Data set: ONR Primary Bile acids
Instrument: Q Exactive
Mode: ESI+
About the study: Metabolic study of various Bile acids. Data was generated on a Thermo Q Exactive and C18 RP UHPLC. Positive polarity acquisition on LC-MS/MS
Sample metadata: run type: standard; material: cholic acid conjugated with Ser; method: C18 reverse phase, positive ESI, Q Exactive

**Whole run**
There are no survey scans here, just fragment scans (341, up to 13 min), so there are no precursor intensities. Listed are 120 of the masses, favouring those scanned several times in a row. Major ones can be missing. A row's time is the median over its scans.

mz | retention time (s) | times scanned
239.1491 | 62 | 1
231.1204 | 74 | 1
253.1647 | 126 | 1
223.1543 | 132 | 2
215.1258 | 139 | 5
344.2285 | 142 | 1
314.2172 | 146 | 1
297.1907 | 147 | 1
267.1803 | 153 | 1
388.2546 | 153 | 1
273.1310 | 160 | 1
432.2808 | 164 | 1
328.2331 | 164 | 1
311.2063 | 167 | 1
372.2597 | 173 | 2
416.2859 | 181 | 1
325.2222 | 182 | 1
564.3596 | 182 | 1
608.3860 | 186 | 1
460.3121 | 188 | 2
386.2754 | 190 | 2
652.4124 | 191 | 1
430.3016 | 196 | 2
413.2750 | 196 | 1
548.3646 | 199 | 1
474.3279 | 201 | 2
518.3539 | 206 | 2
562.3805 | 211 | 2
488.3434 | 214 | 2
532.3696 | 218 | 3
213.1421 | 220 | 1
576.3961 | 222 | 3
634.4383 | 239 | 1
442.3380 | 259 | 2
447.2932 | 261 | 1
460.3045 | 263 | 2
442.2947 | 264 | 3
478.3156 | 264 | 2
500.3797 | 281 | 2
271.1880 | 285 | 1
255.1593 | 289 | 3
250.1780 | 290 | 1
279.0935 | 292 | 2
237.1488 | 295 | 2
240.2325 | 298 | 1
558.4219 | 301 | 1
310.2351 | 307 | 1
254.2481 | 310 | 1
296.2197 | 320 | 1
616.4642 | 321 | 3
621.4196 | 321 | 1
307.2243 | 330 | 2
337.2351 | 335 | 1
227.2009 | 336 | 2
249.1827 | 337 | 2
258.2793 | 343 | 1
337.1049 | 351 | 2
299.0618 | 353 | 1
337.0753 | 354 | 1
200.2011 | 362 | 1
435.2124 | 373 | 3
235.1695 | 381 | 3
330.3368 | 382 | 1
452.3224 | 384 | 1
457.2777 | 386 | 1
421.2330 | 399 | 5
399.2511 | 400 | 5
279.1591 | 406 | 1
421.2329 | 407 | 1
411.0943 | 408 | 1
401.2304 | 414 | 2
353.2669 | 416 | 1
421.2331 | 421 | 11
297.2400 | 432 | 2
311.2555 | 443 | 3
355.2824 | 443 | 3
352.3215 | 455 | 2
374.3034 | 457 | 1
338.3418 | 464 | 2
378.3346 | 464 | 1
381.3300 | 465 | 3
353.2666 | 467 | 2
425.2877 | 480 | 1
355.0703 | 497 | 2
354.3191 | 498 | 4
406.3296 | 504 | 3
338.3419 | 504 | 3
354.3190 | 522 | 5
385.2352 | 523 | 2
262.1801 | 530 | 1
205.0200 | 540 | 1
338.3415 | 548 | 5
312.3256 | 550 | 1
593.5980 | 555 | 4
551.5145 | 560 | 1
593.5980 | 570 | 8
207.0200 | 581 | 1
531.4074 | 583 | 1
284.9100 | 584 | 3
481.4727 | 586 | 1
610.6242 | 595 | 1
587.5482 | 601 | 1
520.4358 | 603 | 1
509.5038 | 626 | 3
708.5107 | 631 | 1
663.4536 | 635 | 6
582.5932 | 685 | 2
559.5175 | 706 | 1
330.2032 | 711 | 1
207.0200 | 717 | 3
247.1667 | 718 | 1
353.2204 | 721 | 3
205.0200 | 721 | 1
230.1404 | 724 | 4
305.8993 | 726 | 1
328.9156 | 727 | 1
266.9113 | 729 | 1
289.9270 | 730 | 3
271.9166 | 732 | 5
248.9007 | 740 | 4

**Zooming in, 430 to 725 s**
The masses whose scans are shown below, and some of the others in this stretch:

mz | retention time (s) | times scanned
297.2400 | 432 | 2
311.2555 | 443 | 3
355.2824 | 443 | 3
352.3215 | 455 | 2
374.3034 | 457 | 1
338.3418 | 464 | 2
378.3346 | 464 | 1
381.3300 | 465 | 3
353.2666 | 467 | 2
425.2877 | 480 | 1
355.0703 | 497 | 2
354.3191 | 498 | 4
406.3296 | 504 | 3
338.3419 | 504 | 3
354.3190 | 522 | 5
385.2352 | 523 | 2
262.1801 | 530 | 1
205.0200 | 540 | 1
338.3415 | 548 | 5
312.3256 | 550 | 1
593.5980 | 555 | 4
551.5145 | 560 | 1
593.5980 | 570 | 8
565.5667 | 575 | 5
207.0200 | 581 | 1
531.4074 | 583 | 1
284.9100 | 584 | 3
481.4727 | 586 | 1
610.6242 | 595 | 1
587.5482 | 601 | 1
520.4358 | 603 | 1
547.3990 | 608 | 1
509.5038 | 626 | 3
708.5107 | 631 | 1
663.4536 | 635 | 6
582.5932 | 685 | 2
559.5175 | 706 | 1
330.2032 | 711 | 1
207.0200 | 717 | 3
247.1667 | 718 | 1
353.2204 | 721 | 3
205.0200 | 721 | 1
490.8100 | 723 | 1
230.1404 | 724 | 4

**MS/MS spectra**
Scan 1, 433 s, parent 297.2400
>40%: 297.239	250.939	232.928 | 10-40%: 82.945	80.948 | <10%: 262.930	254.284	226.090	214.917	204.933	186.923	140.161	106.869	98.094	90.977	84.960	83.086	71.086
Likely inorganic or metal-containing ion. This scan alone may not settle the call. Estimated probability 0.78.

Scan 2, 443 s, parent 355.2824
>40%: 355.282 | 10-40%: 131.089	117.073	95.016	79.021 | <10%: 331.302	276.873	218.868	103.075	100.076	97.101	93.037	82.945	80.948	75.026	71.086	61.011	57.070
Fragments with one fitting formula: 103.075 C5H11O2+, 100.076 C5H10NO+, 97.101 C7H13+, 71.086 C5H11+, 57.070 C4H9+.

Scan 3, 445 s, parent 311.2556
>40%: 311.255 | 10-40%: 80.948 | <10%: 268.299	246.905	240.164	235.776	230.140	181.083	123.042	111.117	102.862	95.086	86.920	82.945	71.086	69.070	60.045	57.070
Fragments with one fitting formula: 111.117 C8H15+, 95.086 C7H11+, 71.086 C5H11+, 69.070 C5H9+, 60.045 C2H6NO+, 57.070 C4H9+.

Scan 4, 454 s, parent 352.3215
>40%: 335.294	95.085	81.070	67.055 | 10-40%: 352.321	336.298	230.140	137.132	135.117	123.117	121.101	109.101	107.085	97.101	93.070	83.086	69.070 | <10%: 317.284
Likely formula C22H38O2 ([M+NH4]+, ion C22H42NO2+). Estimated probability 0.89. Likely class: Fatty Acyls.
Peak formulas, by exact mass: m/z 352.321 C22H42NO2+ precursor; m/z 335.294 C22H39O2+; m/z 317.284 C22H37O+; m/z 137.132 C10H17+; m/z 135.117 C10H15+; m/z 123.117 C9H15+; m/z 121.101 C9H13+; m/z 109.101 C8H13+; m/z 107.085 C8H11+; m/z 97.101 C7H13+; m/z 95.085 C7H11+; m/z 93.070 C7H9+; m/z 83.086 C6H11+; m/z 81.070 C6H9+; m/z 69.070 C5H9+; m/z 67.055 C5H7+

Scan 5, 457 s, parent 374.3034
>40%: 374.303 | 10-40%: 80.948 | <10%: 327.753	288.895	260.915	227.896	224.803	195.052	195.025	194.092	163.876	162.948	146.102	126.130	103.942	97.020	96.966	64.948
Composition C22H41NNaO2+; not identified further. This ion alone may not settle the call.

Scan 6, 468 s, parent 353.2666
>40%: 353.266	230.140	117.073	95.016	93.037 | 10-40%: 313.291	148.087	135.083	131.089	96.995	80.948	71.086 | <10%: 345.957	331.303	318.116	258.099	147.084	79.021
Fragments with one fitting formula: 148.087 C8H10N3+, 71.086 C5H11+.

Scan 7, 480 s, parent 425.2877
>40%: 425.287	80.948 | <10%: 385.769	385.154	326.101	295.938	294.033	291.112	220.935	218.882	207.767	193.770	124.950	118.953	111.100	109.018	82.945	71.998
Composition C22H42NaO6+; not identified further. This ion alone may not settle the call.

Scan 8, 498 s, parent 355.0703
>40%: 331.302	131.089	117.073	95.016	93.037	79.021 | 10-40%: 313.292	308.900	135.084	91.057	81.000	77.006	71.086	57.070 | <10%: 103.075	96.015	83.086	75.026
Likely siloxane background ion. This scan alone may not settle the call. Estimated probability 0.93.

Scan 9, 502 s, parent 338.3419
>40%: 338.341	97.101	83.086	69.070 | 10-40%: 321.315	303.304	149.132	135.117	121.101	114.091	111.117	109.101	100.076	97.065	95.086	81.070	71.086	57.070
Likely formula C22H43NO ([M+H]+, ion C22H44NO+). Estimated probability 0.94. Likely class: Fatty Acyls.
Peak formulas, by exact mass: m/z 338.341 C22H44NO+ precursor; m/z 321.315 C22H41O+; m/z 303.304 C22H39+; m/z 149.132 C11H17+; m/z 135.117 C10H15+; m/z 121.101 C9H13+; m/z 114.091 C6H12NO+; m/z 111.117 C8H15+; m/z 109.101 C8H13+; m/z 100.076 C5H10NO+; m/z 97.101 C7H13+; m/z 97.065 C6H9O+; m/z 95.086 C7H11+; m/z 83.086 C6H11+; m/z 81.070 C6H9+; m/z 71.086 C5H11+; m/z 69.070 C5H9+; m/z 57.070 C4H9+

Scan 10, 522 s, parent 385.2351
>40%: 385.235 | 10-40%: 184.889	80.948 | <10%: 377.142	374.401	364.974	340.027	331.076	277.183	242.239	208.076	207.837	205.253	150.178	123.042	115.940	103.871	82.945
Best ion formula, uncertain: C22H34NaO4+. This ion alone may not settle the call.

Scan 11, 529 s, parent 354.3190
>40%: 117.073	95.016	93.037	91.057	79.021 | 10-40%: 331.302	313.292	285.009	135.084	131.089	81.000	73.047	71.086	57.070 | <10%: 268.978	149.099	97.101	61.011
Fragments with one fitting formula: 97.101 C7H13+, 71.086 C5H11+, 57.070 C4H9+.

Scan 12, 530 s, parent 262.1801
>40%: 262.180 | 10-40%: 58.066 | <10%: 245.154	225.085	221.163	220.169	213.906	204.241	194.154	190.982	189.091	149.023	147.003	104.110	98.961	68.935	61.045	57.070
Best ion formula, uncertain: C16H24NO2+. This scan alone may not settle the call. Estimated probability 0.78.
Peak formulas, by exact mass: m/z 262.180 C16H24NO2+ precursor; m/z 245.154 C16H21O2+; m/z 220.169 C14H22NO+; m/z 194.154 C12H20NO+; m/z 189.091 C12H13O2+; m/z 58.066 C3H8N+; m/z 57.070 C4H9+

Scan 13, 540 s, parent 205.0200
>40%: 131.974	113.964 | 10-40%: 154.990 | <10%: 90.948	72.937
Likely inorganic or metal-containing ion. Estimated probability 0.80.

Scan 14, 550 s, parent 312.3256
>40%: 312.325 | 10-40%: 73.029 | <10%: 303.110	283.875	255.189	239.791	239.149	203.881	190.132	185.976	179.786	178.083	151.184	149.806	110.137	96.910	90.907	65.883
Best ion formula, uncertain: C20H42NO+. This scan alone may not settle the call.

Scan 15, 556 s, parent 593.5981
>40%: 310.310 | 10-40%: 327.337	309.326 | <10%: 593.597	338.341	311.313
Likely CCCCCCCCCCCCCCCCCC(=O)NCCNC(=O)CCCCCCCCCCCCCCCCC or a close isomer (C38H76N2O2, [M+H]+). Estimated probability 0.73. Likely class: Fatty Acyls.
Peak formulas, by exact mass: m/z 593.597 C38H77N2O2+ precursor; m/z 327.337 C20H43N2O+; m/z 310.310 C20H40NO+; m/z 309.326 C20H41N2+

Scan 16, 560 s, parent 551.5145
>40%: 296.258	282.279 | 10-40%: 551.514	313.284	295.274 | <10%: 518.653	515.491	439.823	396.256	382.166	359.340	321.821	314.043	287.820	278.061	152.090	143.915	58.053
Best ion formula, uncertain: C34H67N2O3+. Estimated probability 0.53.
Peak formulas, by exact mass: m/z 551.514 C34H67N2O3+ precursor; m/z 313.284 C18H37N2O2+; m/z 296.258 C18H34NO2+; m/z 295.274 C18H35N2O+; m/z 282.279 C18H36NO+

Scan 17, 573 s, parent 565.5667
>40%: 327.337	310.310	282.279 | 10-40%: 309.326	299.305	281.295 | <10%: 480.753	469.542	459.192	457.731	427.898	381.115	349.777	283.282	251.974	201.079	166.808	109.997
[M+H]+ of C36H72N2O2; a weak lead is N-[2-(hexadecanoylamino)ethyl]octadecanamide, CCCCCCCCCCCCCCCCCC(=O)NCCNC(=O)CCCCCCCCCCCCCCC or something close to it. Estimated probability 0.70.
Peak formulas, by exact mass: m/z 327.337 C20H43N2O+; m/z 310.310 C20H40NO+; m/z 309.326 C20H41N2+; m/z 299.305 C18H39N2O+; m/z 282.279 C18H36NO+; m/z 281.295 C18H37N2+

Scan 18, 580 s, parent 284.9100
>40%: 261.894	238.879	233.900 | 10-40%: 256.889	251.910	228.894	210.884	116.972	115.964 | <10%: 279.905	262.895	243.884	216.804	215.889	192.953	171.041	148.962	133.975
Likely inorganic or metal-containing ion. Estimated probability 0.80.

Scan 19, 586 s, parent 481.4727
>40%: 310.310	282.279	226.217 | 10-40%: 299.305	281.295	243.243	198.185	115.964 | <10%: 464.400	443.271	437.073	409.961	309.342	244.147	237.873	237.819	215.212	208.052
Likely formula C30H60N2O2 ([M+H]+, ion C30H61N2O2+). This scan alone may not settle the call. Estimated probability 0.90.
Structure candidates for C30H60N2O2 [M+H]+, most likely first: CCCCCCCCCCCCCCCC(=O)NCCNC(=O)CCCCCCCCCCC (in silico) (16%); something else (84%)
Peak formulas, by exact mass: m/z 310.310 C20H40NO+; m/z 299.305 C18H39N2O+; m/z 282.279 C18H36NO+; m/z 281.295 C18H37N2+; m/z 243.243 C14H31N2O+; m/z 226.217 C14H28NO+; m/z 215.212 C12H27N2O+; m/z 198.185 C12H24NO+

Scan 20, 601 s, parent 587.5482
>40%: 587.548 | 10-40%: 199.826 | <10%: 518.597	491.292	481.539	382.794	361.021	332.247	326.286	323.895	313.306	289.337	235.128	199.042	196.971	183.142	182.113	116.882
Composition C36H72N2NaO2+; not identified further. This ion alone may not settle the call.

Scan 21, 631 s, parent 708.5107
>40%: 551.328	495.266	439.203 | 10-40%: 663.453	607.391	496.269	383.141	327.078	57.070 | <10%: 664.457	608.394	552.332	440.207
Neutral losses: C2H7N to 663.453. Fragments with one fitting formula: 57.070 C4H9+. Ranked ion formulas (unconfirmed): C44H71NO4P+, score 0.10.

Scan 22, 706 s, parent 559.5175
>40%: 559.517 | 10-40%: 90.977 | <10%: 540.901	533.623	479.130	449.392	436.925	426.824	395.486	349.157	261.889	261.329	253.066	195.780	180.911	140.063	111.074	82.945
Composition C34H68N2NaO2+; not identified further. This ion alone may not settle the call.

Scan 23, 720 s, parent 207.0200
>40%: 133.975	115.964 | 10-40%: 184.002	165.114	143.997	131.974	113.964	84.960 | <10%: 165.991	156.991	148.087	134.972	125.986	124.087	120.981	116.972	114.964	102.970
Likely inorganic or metal-containing ion. Estimated probability 0.80.

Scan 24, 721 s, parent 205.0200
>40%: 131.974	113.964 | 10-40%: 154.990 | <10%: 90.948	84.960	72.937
Likely inorganic or metal-containing ion. Estimated probability 0.80.

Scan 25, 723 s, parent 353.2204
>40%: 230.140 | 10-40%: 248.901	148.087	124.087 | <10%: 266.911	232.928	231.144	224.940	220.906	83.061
Best ion formula, uncertain: C18H25N8+. Estimated probability 0.57.
Peak formulas, by exact mass: m/z 230.140 C12H16N5+; m/z 148.087 C8H10N3+; m/z 124.087 C6H10N3+

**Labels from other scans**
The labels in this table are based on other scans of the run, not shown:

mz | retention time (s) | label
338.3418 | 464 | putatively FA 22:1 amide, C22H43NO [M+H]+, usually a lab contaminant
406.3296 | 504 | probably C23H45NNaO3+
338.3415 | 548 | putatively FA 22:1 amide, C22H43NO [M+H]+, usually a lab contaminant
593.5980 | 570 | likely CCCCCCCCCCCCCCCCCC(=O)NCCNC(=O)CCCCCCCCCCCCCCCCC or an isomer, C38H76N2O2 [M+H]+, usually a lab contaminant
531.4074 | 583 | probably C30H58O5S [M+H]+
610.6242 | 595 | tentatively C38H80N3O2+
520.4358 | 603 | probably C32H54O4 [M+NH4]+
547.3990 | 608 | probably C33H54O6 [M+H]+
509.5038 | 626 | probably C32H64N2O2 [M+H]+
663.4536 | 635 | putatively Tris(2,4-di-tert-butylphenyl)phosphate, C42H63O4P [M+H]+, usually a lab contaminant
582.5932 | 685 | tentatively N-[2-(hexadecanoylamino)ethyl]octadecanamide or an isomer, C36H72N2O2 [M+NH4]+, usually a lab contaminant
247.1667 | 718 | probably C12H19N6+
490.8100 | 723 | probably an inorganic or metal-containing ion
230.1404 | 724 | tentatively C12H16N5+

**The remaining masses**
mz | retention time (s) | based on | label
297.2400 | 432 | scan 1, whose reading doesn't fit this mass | unassigned
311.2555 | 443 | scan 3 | unassigned
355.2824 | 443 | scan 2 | unassigned
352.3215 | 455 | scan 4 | probably C22H38O2 [M+NH4]+
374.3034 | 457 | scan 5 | probably C22H41NNaO2+
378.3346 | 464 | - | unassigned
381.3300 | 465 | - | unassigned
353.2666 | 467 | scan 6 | unassigned
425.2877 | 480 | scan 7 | probably C22H42NaO6+
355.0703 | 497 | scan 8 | probably a siloxane background ion
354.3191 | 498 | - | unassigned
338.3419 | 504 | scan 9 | probably C22H43NO [M+H]+
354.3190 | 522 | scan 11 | unassigned
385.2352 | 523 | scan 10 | tentatively C22H34NaO4+
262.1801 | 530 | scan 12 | tentatively C16H24NO2+
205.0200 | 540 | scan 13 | probably an inorganic or metal-containing ion
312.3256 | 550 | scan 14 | tentatively C20H42NO+
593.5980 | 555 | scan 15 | likely CCCCCCCCCCCCCCCCCC(=O)NCCNC(=O)CCCCCCCCCCCCCCCCC or an isomer, C38H76N2O2 [M+H]+, usually a lab contaminant
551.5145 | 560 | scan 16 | tentatively C34H67N2O3+
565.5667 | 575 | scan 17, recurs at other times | tentatively N-[2-(hexadecanoylamino)ethyl]octadecanamide or an isomer, C36H72N2O2 [M+H]+, usually a lab contaminant (perhaps background, or a peak's tail)
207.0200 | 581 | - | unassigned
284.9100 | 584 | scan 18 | probably an inorganic or metal-containing ion
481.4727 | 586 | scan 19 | probably C30H60N2O2 [M+H]+
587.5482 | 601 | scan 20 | probably C36H72N2NaO2+
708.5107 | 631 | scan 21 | unassigned
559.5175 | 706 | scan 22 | probably C34H68N2NaO2+
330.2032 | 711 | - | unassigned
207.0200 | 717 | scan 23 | probably an inorganic or metal-containing ion
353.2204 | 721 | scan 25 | tentatively C18H25N8+
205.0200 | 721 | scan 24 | probably an inorganic or metal-containing ion